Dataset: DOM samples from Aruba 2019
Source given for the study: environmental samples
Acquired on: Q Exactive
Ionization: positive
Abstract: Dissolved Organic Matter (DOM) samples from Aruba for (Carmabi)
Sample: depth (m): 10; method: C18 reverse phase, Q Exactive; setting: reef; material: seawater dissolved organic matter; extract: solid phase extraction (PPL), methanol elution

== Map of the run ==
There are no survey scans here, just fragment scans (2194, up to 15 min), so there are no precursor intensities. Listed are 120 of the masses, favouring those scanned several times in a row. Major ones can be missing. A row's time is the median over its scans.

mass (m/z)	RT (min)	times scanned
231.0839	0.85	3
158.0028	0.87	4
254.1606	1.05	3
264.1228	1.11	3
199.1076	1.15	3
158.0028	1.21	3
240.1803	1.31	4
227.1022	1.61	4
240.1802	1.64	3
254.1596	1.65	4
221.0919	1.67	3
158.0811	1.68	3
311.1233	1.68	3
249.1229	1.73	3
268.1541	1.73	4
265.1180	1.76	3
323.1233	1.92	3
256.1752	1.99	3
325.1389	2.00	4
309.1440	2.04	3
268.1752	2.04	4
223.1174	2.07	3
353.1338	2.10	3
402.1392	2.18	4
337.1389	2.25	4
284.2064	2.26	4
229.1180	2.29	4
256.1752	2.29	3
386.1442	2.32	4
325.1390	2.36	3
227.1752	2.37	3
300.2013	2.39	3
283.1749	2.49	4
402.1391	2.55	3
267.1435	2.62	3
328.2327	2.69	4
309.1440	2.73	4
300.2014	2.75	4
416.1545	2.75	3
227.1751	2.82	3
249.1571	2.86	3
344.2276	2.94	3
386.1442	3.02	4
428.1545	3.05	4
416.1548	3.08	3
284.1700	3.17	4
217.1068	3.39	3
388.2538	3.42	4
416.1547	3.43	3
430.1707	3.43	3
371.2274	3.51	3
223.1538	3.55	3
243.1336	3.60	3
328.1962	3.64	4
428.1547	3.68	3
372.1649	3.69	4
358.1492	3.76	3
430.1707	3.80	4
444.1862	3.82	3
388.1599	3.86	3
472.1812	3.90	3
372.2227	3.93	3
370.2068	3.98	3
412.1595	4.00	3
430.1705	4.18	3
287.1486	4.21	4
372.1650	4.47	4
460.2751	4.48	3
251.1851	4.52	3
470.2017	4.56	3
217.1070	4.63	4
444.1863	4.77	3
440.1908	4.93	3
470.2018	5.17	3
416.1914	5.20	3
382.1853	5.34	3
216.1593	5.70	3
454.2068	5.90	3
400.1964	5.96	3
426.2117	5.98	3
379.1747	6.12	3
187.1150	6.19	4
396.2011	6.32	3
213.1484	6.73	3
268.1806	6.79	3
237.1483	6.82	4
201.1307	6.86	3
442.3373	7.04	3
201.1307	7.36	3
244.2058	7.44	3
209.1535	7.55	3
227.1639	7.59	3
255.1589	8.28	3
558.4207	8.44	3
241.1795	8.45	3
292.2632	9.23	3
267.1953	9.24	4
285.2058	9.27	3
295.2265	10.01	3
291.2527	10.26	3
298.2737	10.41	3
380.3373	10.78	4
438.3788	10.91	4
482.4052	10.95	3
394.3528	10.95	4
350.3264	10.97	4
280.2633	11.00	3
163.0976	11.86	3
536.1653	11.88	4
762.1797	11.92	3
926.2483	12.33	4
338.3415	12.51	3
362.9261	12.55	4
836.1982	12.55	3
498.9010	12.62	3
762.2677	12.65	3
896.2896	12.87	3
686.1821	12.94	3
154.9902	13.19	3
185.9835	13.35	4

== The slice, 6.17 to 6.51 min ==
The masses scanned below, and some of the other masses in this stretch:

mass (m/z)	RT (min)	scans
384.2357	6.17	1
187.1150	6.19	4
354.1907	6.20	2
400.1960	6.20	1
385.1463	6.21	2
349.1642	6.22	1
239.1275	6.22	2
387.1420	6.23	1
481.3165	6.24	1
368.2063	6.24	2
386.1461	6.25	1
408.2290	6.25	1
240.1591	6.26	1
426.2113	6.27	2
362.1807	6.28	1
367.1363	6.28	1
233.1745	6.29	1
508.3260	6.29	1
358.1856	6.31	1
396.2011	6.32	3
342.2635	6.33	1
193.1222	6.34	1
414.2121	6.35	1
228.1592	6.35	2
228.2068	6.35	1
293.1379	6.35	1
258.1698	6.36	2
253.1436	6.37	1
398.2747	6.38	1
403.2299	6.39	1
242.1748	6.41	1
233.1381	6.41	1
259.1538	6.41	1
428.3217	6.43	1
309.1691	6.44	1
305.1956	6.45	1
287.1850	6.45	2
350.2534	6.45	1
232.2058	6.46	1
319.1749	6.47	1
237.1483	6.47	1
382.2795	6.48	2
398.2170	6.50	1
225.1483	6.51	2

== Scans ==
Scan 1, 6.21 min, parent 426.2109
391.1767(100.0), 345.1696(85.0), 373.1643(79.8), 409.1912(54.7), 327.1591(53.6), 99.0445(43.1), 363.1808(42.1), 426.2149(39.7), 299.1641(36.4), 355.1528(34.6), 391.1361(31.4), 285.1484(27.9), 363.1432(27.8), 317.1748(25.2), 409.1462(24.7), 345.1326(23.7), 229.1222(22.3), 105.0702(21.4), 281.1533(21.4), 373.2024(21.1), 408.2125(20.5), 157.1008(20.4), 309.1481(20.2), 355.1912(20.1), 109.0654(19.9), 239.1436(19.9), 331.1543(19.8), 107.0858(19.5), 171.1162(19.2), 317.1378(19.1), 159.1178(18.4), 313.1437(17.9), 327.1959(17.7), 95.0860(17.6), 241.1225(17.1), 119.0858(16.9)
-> Ion C21H32NO8+, likely [M+NH4]+ of C21H28O8; structure open. Confidence 0.93.
Assigned peaks: m/z 95.0860 C7H11+; m/z 99.0445 C5H7O2+; m/z 105.0702 C8H9+; m/z 107.0858 C8H11+; m/z 109.0654 C7H9O+; m/z 119.0858 C9H11+; m/z 157.1008 C12H13+; m/z 159.1178 C12H15+; m/z 171.1162 C13H15+; m/z 229.1222 C15H17O2+ (C6H15NO6 lost); m/z 281.1533 C19H21O2+; m/z 285.1484 C18H21O3+; m/z 299.1641 C19H23O3+; m/z 309.1481 C20H21O3+; m/z 313.1437 C19H21O4+; m/z 317.1748 C19H25O4+ (C2H7NO4 lost); m/z 327.1591 C20H23O4+; m/z 331.1543 C19H23O5+; m/z 345.1696 C20H25O5+; m/z 363.1808 C20H27O6+ (CH5NO2 lost); m/z 373.1643 C21H25O6+ (2 H2O + NH3 lost); m/z 391.1767 C21H27O7+ (H2O + NH3 lost); m/z 426.2149 precursor

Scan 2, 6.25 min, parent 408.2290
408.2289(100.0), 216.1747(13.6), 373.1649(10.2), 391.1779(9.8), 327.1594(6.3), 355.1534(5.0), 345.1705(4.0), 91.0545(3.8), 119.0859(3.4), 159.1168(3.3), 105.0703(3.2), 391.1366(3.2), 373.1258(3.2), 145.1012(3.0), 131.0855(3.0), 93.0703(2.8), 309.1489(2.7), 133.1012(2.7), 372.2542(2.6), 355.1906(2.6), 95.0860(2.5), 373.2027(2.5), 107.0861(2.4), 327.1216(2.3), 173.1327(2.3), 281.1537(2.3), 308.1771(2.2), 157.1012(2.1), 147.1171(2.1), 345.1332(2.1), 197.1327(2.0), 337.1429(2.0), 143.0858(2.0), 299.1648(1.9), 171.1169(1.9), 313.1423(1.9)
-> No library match. Formula: undetermined. Mass differences fit HCl to 372.2542. By mass alone: 173.1327 C13H17+, 171.1169 C13H15+, 159.1168 C12H15+, 157.1012 C12H13+, 147.1171 C11H15+, 145.1012 C11H13+, 143.0858 C11H11+, 133.1012 C10H13+, 131.0855 C10H11+, 119.0859 C9H11+, 107.0861 C8H11+, 105.0703 C8H9+, 95.0860 C7H11+, 93.0703 C7H9+, 91.0545 C7H7+.

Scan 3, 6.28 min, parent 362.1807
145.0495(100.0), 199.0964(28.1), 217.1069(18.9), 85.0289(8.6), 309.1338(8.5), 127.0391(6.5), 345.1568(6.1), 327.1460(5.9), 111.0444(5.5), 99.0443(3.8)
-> Ion C16H28NO8+, likely [M+NH4]+ of C16H24O8; structure open. Confidence 0.99.
Assigned peaks: m/z 85.0289 C4H5O2+; m/z 111.0444 C6H7O2+; m/z 127.0391 C6H7O3+; m/z 145.0495 C6H9O4+; m/z 199.0964 C10H15O4+ (C6H13NO4 lost); m/z 217.1069 C10H17O5+ (C6H11NO3 lost); m/z 309.1338 C16H21O6+ (2 H2O + NH3 lost)

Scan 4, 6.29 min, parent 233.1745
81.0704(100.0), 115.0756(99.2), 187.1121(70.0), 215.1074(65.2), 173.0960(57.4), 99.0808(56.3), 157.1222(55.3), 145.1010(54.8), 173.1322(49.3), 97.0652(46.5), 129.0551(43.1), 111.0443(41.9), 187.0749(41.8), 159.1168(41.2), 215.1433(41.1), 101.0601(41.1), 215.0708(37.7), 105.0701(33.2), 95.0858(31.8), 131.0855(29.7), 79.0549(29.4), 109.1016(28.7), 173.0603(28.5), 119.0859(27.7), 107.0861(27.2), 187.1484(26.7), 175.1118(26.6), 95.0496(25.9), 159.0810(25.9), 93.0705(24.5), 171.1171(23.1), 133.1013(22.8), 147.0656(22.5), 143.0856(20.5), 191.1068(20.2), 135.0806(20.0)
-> Ion formula C12H25O4+; adduct and structure open. This scan alone may not settle the call. Confidence 0.97.
Assigned peaks: m/z 79.0549 C6H7+; m/z 81.0704 C6H9+; m/z 93.0705 C7H9+; m/z 95.0496 C6H7O+; m/z 95.0858 C7H11+; m/z 97.0652 C6H9O+; m/z 99.0808 C6H11O+ (C6H14O3 lost); m/z 101.0601 C5H9O2+ (C7H16O2 lost); m/z 105.0701 C8H9+; m/z 107.0861 C8H11+; m/z 109.1016 C8H13+; m/z 111.0443 C6H7O2+; m/z 115.0756 C6H11O2+ (C6H14O2 lost); m/z 119.0859 C9H11+; m/z 131.0855 C10H11+; m/z 133.1013 C10H13+; m/z 135.0806 C9H11O+; m/z 145.1010 C11H13+; m/z 147.0656 C6H11O4+ (C6H14 lost); m/z 157.1222 C9H17O2+ (C3H8O2 lost)

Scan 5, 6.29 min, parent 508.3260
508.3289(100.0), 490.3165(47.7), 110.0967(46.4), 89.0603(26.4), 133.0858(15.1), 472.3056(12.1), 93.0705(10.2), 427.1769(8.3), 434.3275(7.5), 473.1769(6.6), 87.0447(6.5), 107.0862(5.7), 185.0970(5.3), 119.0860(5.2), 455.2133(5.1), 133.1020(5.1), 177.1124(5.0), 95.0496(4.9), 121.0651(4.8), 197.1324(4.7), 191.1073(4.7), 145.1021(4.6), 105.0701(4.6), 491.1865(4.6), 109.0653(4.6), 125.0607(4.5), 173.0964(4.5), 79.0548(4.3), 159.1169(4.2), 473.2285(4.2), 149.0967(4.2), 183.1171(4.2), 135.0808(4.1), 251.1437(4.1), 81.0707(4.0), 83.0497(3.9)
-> Ion formula C28H46NO7+; adduct and structure open. Confidence 0.99.
Assigned peaks: m/z 79.0548 C6H7+; m/z 81.0707 C6H9+; m/z 83.0497 C5H7O+; m/z 87.0447 C4H7O2+; m/z 93.0705 C7H9+; m/z 95.0496 C6H7O+; m/z 105.0701 C8H9+; m/z 107.0862 C8H11+; m/z 109.0653 C7H9O+; m/z 110.0967 C7H12N+; m/z 119.0860 C9H11+; m/z 121.0651 C8H9O+; m/z 125.0607 C7H9O2+; m/z 133.1020 C10H13+; m/z 135.0808 C9H11O+; m/z 145.1021 C11H13+; m/z 149.0967 C10H13O+; m/z 159.1169 C12H15+; m/z 173.0964 C12H13O+; m/z 183.1171 C14H15+; m/z 185.0970 C13H13O+; m/z 191.1073 C12H15O2+; m/z 197.1324 C15H17+; m/z 251.1437 C18H19O+; m/z 434.3275 C26H44NO4+ (C2H2O3 lost); m/z 472.3056 C28H42NO5+ (2 H2O lost); m/z 490.3165 C28H44NO6+ (H2O lost); m/z 508.3289 precursor

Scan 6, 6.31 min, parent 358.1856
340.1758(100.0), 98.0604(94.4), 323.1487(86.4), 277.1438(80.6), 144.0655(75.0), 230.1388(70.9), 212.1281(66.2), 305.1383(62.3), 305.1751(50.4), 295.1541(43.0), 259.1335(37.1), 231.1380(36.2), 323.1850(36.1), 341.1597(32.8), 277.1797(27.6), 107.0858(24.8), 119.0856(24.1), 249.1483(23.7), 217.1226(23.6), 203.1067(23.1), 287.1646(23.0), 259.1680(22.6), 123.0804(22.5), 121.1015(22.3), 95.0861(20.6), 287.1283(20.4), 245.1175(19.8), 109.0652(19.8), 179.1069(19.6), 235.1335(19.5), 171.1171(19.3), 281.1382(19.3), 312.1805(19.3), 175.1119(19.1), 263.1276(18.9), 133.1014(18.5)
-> Ion formula C17H28NO7+; adduct and structure open. Confidence 0.99.
Assigned peaks: m/z 95.0861 C7H11+; m/z 98.0604 C5H8NO+; m/z 107.0858 C8H11+; m/z 109.0652 C7H9O+; m/z 119.0856 C9H11+; m/z 121.1015 C9H13+; m/z 123.0804 C8H11O+; m/z 133.1014 C10H13+; m/z 144.0655 C6H10NO3+; m/z 171.1171 C13H15+; m/z 175.1119 C12H15O+ (C5H13NO6 lost); m/z 179.1069 C11H15O2+ (C6H13NO5 lost); m/z 212.1281 C11H18NO3+ (C6H10O4 lost); m/z 217.1226 C14H17O2+; m/z 230.1388 C11H20NO4+ (C6H8O3 lost); m/z 231.1380 C15H19O2+; m/z 235.1335 C14H19O3+ (C3H9NO4 lost); m/z 245.1175 C15H17O3+; m/z 249.1483 C15H21O3+ (C2H7NO4 lost); m/z 259.1335 C16H19O3+; m/z 263.1276 C15H19O4+; m/z 277.1438 C16H21O4+; m/z 281.1382 C15H21O5+ (C2H7NO2 lost); m/z 287.1283 C17H19O4+; m/z 295.1541 C16H23O5+ (CH5NO2 lost); m/z 305.1383 C17H21O5+ (2 H2O + NH3 lost); m/z 312.1805 C16H26NO5+ (CH2O2 lost); m/z 323.1487 C17H23O6+ (H2O + NH3 lost); m/z 340.1758 C17H26NO6+ (H2O lost); m/z 341.1597 C17H25O7+ (NH3 lost)

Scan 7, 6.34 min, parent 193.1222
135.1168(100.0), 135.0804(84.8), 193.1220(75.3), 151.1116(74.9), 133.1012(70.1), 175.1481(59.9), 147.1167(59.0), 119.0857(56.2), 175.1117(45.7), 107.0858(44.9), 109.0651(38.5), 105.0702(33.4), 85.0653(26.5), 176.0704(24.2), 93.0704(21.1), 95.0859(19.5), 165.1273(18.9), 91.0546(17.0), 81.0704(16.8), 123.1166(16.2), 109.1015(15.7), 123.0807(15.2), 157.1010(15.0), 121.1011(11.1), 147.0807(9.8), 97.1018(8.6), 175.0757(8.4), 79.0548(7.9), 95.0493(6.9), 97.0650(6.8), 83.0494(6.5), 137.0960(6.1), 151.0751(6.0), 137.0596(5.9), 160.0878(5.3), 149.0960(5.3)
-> Ion formula C12H17O2+; adduct and structure open. Confidence 0.99.
Assigned peaks: m/z 79.0548 C6H7+ (C6H10O2 lost); m/z 81.0704 C6H9+ (C6H8O2 lost); m/z 83.0494 C5H7O+ (C7H10O lost); m/z 85.0653 C5H9O+ (C7H8O lost); m/z 91.0546 C7H7+ (C5H10O2 lost); m/z 93.0704 C7H9+ (C5H8O2 lost); m/z 95.0493 C6H7O+ (C6H10O lost); m/z 95.0859 C7H11+ (C5H6O2 lost); m/z 97.0650 C6H9O+ (C6H8O lost); m/z 97.1018 C7H13+ (C5H4O2 lost); m/z 105.0702 C8H9+ (C4H8O2 lost); m/z 107.0858 C8H11+ (C4H6O2 lost); m/z 109.0651 C7H9O+ (C5H8O lost); m/z 109.1015 C8H13+ (C4H4O2 lost); m/z 119.0857 C9H11+ (C3H6O2 lost); m/z 121.1011 C9H13+ (C3H4O2 lost); m/z 123.0807 C8H11O+ (C4H6O lost); m/z 123.1166 C9H15+ (C3H2O2 lost); m/z 133.1012 C10H13+ (C2H4O2 lost); m/z 135.0804 C9H11O+ (C3H6O lost); m/z 135.1168 C10H15+ (C2H2O2 lost); m/z 137.0596 C8H9O2+ (C4H8 lost); m/z 137.0960 C9H13O+ (C3H4O lost); m/z 147.0807 C10H11O+ (C2H6O lost); m/z 147.1167 C11H15+ (CH2O2 lost); m/z 149.0960 C10H13O+ (C2H4O lost); m/z 151.0751 C9H11O2+ (C3H6 lost); m/z 151.1116 C10H15O+ (C2H2O lost); m/z 157.1010 C12H13+ (2 H2O lost); m/z 165.1273 C11H17O+ (CO lost); m/z 175.1117 C12H15O+ (H2O lost); m/z 193.1220 precursor

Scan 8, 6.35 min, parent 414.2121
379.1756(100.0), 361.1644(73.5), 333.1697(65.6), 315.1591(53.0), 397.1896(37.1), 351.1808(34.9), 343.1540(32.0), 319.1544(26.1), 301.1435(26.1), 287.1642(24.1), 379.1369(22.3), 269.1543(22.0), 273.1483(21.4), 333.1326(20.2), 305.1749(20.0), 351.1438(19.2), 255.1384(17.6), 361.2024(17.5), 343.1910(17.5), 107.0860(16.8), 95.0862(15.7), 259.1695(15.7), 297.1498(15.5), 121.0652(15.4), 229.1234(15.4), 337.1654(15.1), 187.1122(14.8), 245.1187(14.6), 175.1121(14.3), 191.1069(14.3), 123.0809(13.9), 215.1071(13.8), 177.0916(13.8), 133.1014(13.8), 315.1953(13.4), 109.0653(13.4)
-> Ion C20H32NO8+, likely [M+NH4]+ of C20H28O8; structure open. Confidence 0.97.
Assigned peaks: m/z 95.0862 C7H11+; m/z 107.0860 C8H11+; m/z 109.0653 C7H9O+; m/z 121.0652 C8H9O+; m/z 123.0809 C8H11O+; m/z 133.1014 C10H13+; m/z 175.1121 C12H15O+; m/z 177.0916 C11H13O2+; m/z 187.1122 C13H15O+; m/z 191.1069 C12H15O2+; m/z 215.1071 C14H15O2+; m/z 255.1384 C17H19O2+; m/z 259.1695 C17H23O2+ (C3H9NO6 lost); m/z 269.1543 C18H21O2+; m/z 273.1483 C17H21O3+; m/z 287.1642 C18H23O3+; m/z 297.1498 C19H21O3+; m/z 301.1435 C18H21O4+; m/z 305.1749 C18H25O4+ (C2H7NO4 lost); m/z 315.1591 C19H23O4+; m/z 319.1544 C18H23O5+; m/z 333.1697 C19H25O5+; m/z 337.1654 C18H25O6+ (C2H7NO2 lost); m/z 343.1540 C20H23O5+; m/z 351.1438 C18H23O7+; m/z 351.1808 C19H27O6+ (CH5NO2 lost); m/z 361.1644 C20H25O6+ (2 H2O + NH3 lost); m/z 379.1756 C20H27O7+ (H2O + NH3 lost)

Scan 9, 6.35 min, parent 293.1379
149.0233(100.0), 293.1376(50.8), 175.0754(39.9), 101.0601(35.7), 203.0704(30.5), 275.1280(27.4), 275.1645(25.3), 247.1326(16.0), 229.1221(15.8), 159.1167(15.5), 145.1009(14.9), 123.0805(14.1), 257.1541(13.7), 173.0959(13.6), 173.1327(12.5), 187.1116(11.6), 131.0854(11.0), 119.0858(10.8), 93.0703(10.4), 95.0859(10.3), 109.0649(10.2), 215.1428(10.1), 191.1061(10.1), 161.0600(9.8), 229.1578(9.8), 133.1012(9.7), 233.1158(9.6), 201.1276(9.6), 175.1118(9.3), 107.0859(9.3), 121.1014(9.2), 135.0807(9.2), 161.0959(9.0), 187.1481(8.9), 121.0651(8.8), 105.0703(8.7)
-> Ion formula C16H21O5+; adduct and structure open. Confidence 1.00.
Assigned peaks: m/z 93.0703 C7H9+; m/z 95.0859 C7H11+ (C9H10O5 lost); m/z 101.0601 C5H9O2+ (C11H12O3 lost); m/z 105.0703 C8H9+ (C8H12O5 lost); m/z 107.0859 C8H11+ (C8H10O5 lost); m/z 109.0649 C7H9O+ (C9H12O4 lost); m/z 119.0858 C9H11+ (C7H10O5 lost); m/z 121.0651 C8H9O+ (C8H12O4 lost); m/z 121.1014 C9H13+ (C7H8O5 lost); m/z 123.0805 C8H11O+ (C8H10O4 lost); m/z 131.0854 C10H11+ (C6H10O5 lost); m/z 133.1012 C10H13+ (C6H8O5 lost); m/z 135.0807 C9H11O+ (C7H10O4 lost); m/z 145.1009 C11H13+ (C5H8O5 lost); m/z 149.0233 C8H5O3+ (C8H16O2 lost); m/z 159.1167 C12H15+ (C4H6O5 lost); m/z 161.0600 C10H9O2+ (C6H12O3 lost); m/z 161.0959 C11H13O+ (C5H8O4 lost); m/z 173.0959 C12H13O+ (C4H8O4 lost); m/z 173.1327 C13H17+ (C3H4O5 lost); m/z 175.0754 C11H11O2+ (C5H10O3 lost); m/z 175.1118 C12H15O+ (C4H6O4 lost); m/z 187.1116 C13H15O+ (C3H6O4 lost); m/z 187.1481 C14H19+ (C2H2O5 lost); m/z 191.1061 C12H15O2+ (C4H6O3 lost); m/z 201.1276 C14H17O+ (C2H4O4 lost); m/z 203.0704 C12H11O3+ (C4H10O2 lost); m/z 215.1428 C15H19O+ (CH2O4 lost); m/z 229.1221 C15H17O2+ (CH2O2 + H2O lost); m/z 247.1326 C15H19O3+ (CH2O2 lost); m/z 275.1280 C16H19O4+ (H2O lost); m/z 293.1376 precursor

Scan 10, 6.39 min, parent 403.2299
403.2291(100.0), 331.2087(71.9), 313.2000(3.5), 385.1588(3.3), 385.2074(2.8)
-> Ion C18H36NaO8+, likely [M+Na]+ of C18H36O8; structure open. Confidence 0.92. Class: Carboxylic acids and derivatives.
Ranked candidates for C18H36O8 [M+Na]+: CCC(C)COCCOCCOCCOCCOCCOCCC(=O)O, p=0.27; CCCCCOCCOCCOCCOCCOCCOCCC(=O)O, p=0.22; CC(O)COC(C)COC(C)COC(C)COC(C)COCCC(=O)O, p=0.05; not listed, p=0.46
Assigned peaks: m/z 313.2000 C15H30NaO5+ (C3H6O3 lost); m/z 331.2087 C15H32NaO6+ (C3H4O2 lost); m/z 403.2291 precursor

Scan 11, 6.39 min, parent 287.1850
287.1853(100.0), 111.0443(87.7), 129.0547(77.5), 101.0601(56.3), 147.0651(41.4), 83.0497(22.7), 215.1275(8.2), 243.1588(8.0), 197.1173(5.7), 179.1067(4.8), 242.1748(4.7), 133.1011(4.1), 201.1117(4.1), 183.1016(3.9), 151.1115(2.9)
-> Ion formula C15H27O5+; adduct and structure open. Confidence 0.99.
Assigned peaks: m/z 83.0497 C5H7O+; m/z 101.0601 C5H9O2+ (C10H18O3 lost); m/z 111.0443 C6H7O2+ (C9H20O3 lost); m/z 129.0547 C6H9O3+ (C9H18O2 lost); m/z 133.1011 C10H13+; m/z 147.0651 C6H11O4+ (C9H16O lost); m/z 183.1016 C10H15O3+ (C5H12O2 lost); m/z 197.1173 C11H17O3+ (C4H10O2 lost); m/z 201.1117 C10H17O4+ (C5H10O lost); m/z 215.1275 C11H19O4+ (C4H8O lost); m/z 243.1588 C13H23O4+ (C2H4O lost); m/z 287.1853 precursor

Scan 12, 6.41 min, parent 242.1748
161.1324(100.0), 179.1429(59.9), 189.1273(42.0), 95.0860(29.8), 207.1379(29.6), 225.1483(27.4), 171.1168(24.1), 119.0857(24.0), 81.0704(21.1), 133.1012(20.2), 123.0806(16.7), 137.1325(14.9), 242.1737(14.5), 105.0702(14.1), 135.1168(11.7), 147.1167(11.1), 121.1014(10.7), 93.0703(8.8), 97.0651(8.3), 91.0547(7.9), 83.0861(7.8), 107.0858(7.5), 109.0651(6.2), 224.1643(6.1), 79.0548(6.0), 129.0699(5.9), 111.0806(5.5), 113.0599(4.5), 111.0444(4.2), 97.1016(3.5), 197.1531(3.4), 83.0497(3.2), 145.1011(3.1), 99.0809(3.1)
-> Ion formula C13H24NO3+; adduct and structure open. Confidence 0.99.
Assigned peaks: m/z 79.0548 C6H7+ (C7H17NO3 lost); m/z 81.0704 C6H9+ (C7H15NO3 lost); m/z 83.0861 C6H11+ (C7H13NO3 lost); m/z 91.0547 C7H7+; m/z 93.0703 C7H9+ (C6H15NO3 lost); m/z 95.0860 C7H11+ (C6H13NO3 lost); m/z 97.0651 C6H9O+ (C7H15NO2 lost); m/z 105.0702 C8H9+; m/z 107.0858 C8H11+ (C5H13NO3 lost); m/z 109.0651 C7H9O+ (C6H15NO2 lost); m/z 111.0444 C6H7O2+ (C7H17NO lost); m/z 111.0806 C7H11O+ (C6H13NO2 lost); m/z 113.0599 C6H9O2+ (C7H15NO lost); m/z 119.0857 C9H11+; m/z 121.1014 C9H13+ (C4H11NO3 lost); m/z 123.0806 C8H11O+ (C5H13NO2 lost); m/z 129.0699 C10H9+; m/z 133.1012 C10H13+; m/z 135.1168 C10H15+ (C3H9NO3 lost); m/z 137.1325 C10H17+ (C3H7NO3 lost); m/z 147.1167 C11H15+; m/z 161.1324 C12H17+; m/z 171.1168 C13H15+; m/z 179.1429 C12H19O+ (CH5NO2 lost); m/z 189.1273 C13H17O+ (2 H2O + NH3 lost); m/z 207.1379 C13H19O2+ (H2O + NH3 lost); m/z 224.1643 C13H22NO2+ (H2O lost); m/z 225.1483 C13H21O3+ (NH3 lost); m/z 242.1737 precursor

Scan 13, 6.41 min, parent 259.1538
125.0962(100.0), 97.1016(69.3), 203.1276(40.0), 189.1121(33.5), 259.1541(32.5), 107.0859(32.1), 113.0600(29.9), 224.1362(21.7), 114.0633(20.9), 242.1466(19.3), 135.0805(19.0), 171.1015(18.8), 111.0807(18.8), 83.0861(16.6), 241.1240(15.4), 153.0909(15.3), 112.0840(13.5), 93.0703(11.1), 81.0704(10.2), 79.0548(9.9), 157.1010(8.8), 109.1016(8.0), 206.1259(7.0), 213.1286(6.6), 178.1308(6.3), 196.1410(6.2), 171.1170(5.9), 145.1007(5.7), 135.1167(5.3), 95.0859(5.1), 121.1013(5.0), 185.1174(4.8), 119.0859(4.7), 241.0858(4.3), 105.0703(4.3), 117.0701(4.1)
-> Ion formula C13H23O5+; adduct and structure open. Confidence 1.00.
Assigned peaks: m/z 79.0548 C6H7+ (C7H16O5 lost); m/z 81.0704 C6H9+ (C7H14O5 lost); m/z 83.0861 C6H11+ (C7H12O5 lost); m/z 93.0703 C7H9+ (C6H14O5 lost); m/z 95.0859 C7H11+ (C6H12O5 lost); m/z 97.1016 C7H13+ (C6H10O5 lost); m/z 105.0703 C8H9+; m/z 107.0859 C8H11+ (C5H12O5 lost); m/z 109.1016 C8H13+ (C5H10O5 lost); m/z 111.0807 C7H11O+ (C6H12O4 lost); m/z 113.0600 C6H9O2+ (C7H14O3 lost); m/z 117.0701 C9H9+; m/z 119.0859 C9H11+; m/z 121.1013 C9H13+ (C4H10O5 lost); m/z 125.0962 C8H13O+ (C5H10O4 lost); m/z 135.0805 C9H11O+; m/z 135.1167 C10H15+ (C3H8O5 lost); m/z 145.1007 C11H13+; m/z 153.0909 C9H13O2+ (C4H10O3 lost); m/z 157.1010 C12H13+; m/z 171.1015 C9H15O3+ (C4H8O2 lost); m/z 185.1174 C10H17O3+ (C3H6O2 lost); m/z 189.1121 C9H17O4+ (C4H6O lost); m/z 203.1276 C10H19O4+ (C3H4O lost); m/z 259.1541 precursor

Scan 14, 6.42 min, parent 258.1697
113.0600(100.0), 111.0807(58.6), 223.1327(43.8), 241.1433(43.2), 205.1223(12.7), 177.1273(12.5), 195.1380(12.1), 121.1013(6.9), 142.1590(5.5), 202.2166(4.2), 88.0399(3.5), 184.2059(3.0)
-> Ion formula C13H24NO4+; adduct and structure open. Confidence 1.00. Class: Lactones.
Assigned peaks: m/z 111.0807 C7H11O+ (C6H13NO3 lost); m/z 113.0600 C6H9O2+ (C7H15NO2 lost); m/z 121.1013 C9H13+ (C4H11NO4 lost); m/z 177.1273 C12H17O+; m/z 195.1380 C12H19O2+ (CH5NO2 lost); m/z 205.1223 C13H17O2+ (2 H2O + NH3 lost); m/z 223.1327 C13H19O3+ (H2O + NH3 lost); m/z 241.1433 C13H21O4+ (NH3 lost)

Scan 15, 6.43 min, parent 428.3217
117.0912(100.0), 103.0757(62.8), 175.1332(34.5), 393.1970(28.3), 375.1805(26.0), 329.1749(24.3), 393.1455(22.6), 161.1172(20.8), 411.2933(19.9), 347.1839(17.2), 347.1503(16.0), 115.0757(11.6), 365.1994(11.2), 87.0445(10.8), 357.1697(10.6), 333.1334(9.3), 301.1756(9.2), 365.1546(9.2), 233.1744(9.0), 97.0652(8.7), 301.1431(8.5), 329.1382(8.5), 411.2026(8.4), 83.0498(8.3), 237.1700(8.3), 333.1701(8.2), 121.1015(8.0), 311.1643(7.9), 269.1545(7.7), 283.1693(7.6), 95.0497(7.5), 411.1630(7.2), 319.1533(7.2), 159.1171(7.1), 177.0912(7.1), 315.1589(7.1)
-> Ion C20H46NO8+, likely [M+NH4]+ of C20H42O8; structure open. Confidence 0.96.
Assigned peaks: m/z 83.0498 C5H7O+; m/z 87.0445 C4H7O2+; m/z 95.0497 C6H7O+; m/z 97.0652 C6H9O+; m/z 103.0757 C5H11O2+; m/z 115.0757 C6H11O2+; m/z 117.0912 C6H13O2+; m/z 121.1015 C9H13+; m/z 159.1171 C12H15+; m/z 161.1172 C8H17O3+; m/z 175.1332 C9H19O3+; m/z 177.0912 C11H13O2+; m/z 233.1744 C12H25O4+; m/z 237.1700 C11H25O5+ (C9H21NO3 lost)

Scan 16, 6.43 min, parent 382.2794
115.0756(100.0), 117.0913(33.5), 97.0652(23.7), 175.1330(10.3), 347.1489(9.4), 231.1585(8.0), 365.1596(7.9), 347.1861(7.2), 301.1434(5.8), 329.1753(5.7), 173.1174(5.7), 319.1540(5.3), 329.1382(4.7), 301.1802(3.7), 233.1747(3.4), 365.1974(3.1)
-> Ion C18H40NO7+, likely [M+NH4]+ of C18H36O7; structure open. Confidence 0.95. Class: Organooxygen compounds.
Ranked candidates for C18H36O7 [M+NH4]+: CC(O)COC(C)COC(C)COC(C)COC(C)COCC1CO1 (in silico), p=0.07; CC(O)COC(C)COCC(C)OCC(C)OCC1COC(C)(C)O1, p=0.04; CC(=O)COCC(C)OCC(C)OCC(C)OCC(C)OCC(C)O (in silico), p=0.03; not listed, p=0.86
Assigned peaks: m/z 97.0652 C6H9O+; m/z 115.0756 C6H11O2+; m/z 117.0913 C6H13O2+; m/z 173.1174 C9H17O3+; m/z 175.1330 C9H19O3+

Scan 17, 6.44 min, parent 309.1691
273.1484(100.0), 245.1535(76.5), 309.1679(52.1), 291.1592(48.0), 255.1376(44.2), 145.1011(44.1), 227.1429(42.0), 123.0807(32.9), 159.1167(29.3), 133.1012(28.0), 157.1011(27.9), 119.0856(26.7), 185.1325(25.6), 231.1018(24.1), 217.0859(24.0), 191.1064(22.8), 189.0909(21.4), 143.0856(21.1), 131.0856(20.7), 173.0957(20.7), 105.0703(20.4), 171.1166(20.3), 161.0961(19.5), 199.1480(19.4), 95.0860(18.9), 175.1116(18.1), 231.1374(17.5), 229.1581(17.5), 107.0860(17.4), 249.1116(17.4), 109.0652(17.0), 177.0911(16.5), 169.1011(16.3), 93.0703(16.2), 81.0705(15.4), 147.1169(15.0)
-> Level 3: related to the [M+H]+ ion of 5,8-Dihydroxy-3,5,8-trimethyl-4a,5,6,7,7a,8,9,9a-octahydroazuleno[6,5-b]furan-2(4H)-one, CC1=C2CC3C(CCC3(C)O)C(C)(O)CC2OC1=O, with +C2H2O (+42.0106 Da). (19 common, 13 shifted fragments) That gives C17H24O5 ([M+H]+). The scaffold is a hypothesis.
Assigned peaks: m/z 81.0705 C6H9+; m/z 95.0860 C7H11+; m/z 105.0703 C8H9+; m/z 107.0860 C8H11+; m/z 119.0856 C9H11+ (C8H14O5 lost); m/z 123.0807 C8H11O+ (C9H14O4 lost); m/z 131.0856 C10H11+ (C7H14O5 lost); m/z 133.1012 C10H13+ (C7H12O5 lost); m/z 143.0856 C11H11+ (C6H14O5 lost); m/z 145.1011 C11H13+ (C6H12O5 lost); m/z 147.1169 C11H15+ (C6H10O5 lost); m/z 157.1011 C12H13+ (C5H12O5 lost); m/z 159.1167 C12H15+ (C5H10O5 lost); m/z 161.0961 C11H13O+ (C6H12O4 lost); m/z 171.1166 C13H15+ (C4H10O5 lost); m/z 173.0957 C12H13O+ (C5H12O4 lost); m/z 175.1116 C12H15O+ (C5H10O4 lost); m/z 185.1325 C14H17+ (C3H8O5 lost); m/z 189.0909 C12H13O2+ (C5H12O3 lost); m/z 191.1064 C12H15O2+ (C5H10O3 lost); m/z 227.1429 C16H19O+; m/z 231.1018 C14H15O3+; m/z 231.1374 C15H19O2+ (C2H6O3 lost); m/z 245.1535 C16H21O2+ (CH2O2 + H2O lost); m/z 255.1376 C17H19O2+ (3 H2O lost); m/z 273.1484 C17H21O3+ (2 H2O lost); m/z 291.1592 C17H23O4+ (H2O lost); m/z 309.1679 precursor

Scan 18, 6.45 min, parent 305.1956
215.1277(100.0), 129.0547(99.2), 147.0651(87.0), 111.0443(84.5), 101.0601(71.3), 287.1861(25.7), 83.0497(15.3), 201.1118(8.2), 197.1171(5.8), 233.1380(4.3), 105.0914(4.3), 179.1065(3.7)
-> Ion C15H29O6+, likely [M+H]+ of C15H28O6; structure open. Confidence 1.00. Class: Fatty Acyls.
Ranked candidates for C15H28O6 [M+H]+: CC(C)(CO)COC(=O)CCCCC(=O)OCCCCO (in silico), p=0.09; O=C(CCCCC(=O)OCCCCCO)OCCCCO (in silico), p=0.06; not listed, p=0.85
Assigned peaks: m/z 83.0497 C5H7O+; m/z 101.0601 C5H9O2+; m/z 105.0914 C5H13O2+; m/z 111.0443 C6H7O2+; m/z 129.0547 C6H9O3+ (C9H20O3 lost); m/z 147.0651 C6H11O4+ (C9H18O2 lost); m/z 201.1118 C10H17O4+ (C5H12O2 lost); m/z 215.1277 C11H19O4+ (C4H10O2 lost); m/z 233.1380 C11H21O5+ (C4H8O lost); m/z 287.1861 C15H27O5+ (H2O lost)

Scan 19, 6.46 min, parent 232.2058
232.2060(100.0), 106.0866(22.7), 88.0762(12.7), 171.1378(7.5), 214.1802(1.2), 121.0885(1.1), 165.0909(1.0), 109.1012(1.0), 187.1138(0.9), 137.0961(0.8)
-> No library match. Formula: undetermined.

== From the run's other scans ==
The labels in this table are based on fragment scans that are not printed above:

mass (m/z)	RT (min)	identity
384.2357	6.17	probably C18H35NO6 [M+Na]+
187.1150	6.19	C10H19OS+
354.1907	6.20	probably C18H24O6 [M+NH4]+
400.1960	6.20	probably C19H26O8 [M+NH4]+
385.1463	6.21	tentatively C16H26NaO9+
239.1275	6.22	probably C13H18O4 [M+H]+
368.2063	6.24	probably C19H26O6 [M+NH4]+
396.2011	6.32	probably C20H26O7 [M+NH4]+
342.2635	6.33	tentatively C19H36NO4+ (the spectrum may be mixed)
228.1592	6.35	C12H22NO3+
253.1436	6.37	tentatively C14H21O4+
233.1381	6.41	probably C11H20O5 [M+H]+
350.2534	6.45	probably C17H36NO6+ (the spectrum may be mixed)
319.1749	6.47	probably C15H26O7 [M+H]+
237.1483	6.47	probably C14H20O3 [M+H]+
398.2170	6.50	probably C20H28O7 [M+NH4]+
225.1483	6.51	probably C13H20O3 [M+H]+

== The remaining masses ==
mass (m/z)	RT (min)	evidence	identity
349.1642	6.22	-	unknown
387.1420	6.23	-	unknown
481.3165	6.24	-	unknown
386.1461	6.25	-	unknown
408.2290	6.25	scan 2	unknown
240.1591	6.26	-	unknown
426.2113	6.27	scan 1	probably C21H28O8 [M+NH4]+
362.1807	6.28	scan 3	probably C16H24O8 [M+NH4]+
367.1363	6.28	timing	probably [M+Na]+ of the molecule that gives 362.1807 (C16H24O8)
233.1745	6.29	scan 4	probably C12H25O4+
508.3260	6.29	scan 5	C28H46NO7+
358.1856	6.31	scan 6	C17H28NO7+
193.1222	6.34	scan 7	C12H17O2+
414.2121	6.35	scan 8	probably C20H28O8 [M+NH4]+
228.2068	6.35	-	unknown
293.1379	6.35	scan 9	C16H21O5+
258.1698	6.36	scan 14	C13H24NO4+
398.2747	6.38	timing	probably [M+NH4]+ of the molecule that gives 403.2299 (C18H36O8)
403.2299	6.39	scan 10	probably C18H36O8 [M+Na]+
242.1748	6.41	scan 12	C13H24NO3+
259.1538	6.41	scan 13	C13H23O5+
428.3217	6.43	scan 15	probably C20H42O8 [M+NH4]+
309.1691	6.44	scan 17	probably C17H24O5 [M+H]+
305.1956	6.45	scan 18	probably C15H28O6 [M+H]+
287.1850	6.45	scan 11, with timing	probably [M+H-H2O]+ of the molecule that gives 305.1956 (C15H28O6)
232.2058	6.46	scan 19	unknown
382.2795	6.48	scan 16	probably C18H36O7 [M+NH4]+

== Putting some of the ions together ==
- At 6.28 min, 2 masses probably come from one molecule, C16H24O8: 362.1807 [M+NH4]+ and 367.1363 [M+Na]+.
- At 6.39 min, 2 masses probably come from one molecule, C18H36O8: 403.2299 [M+Na]+ and 398.2747 [M+NH4]+.
- At 6.45 min, 2 masses probably come from one molecule, C15H28O6: 305.1956 [M+H]+ and 287.1850 [M+H-H2O]+.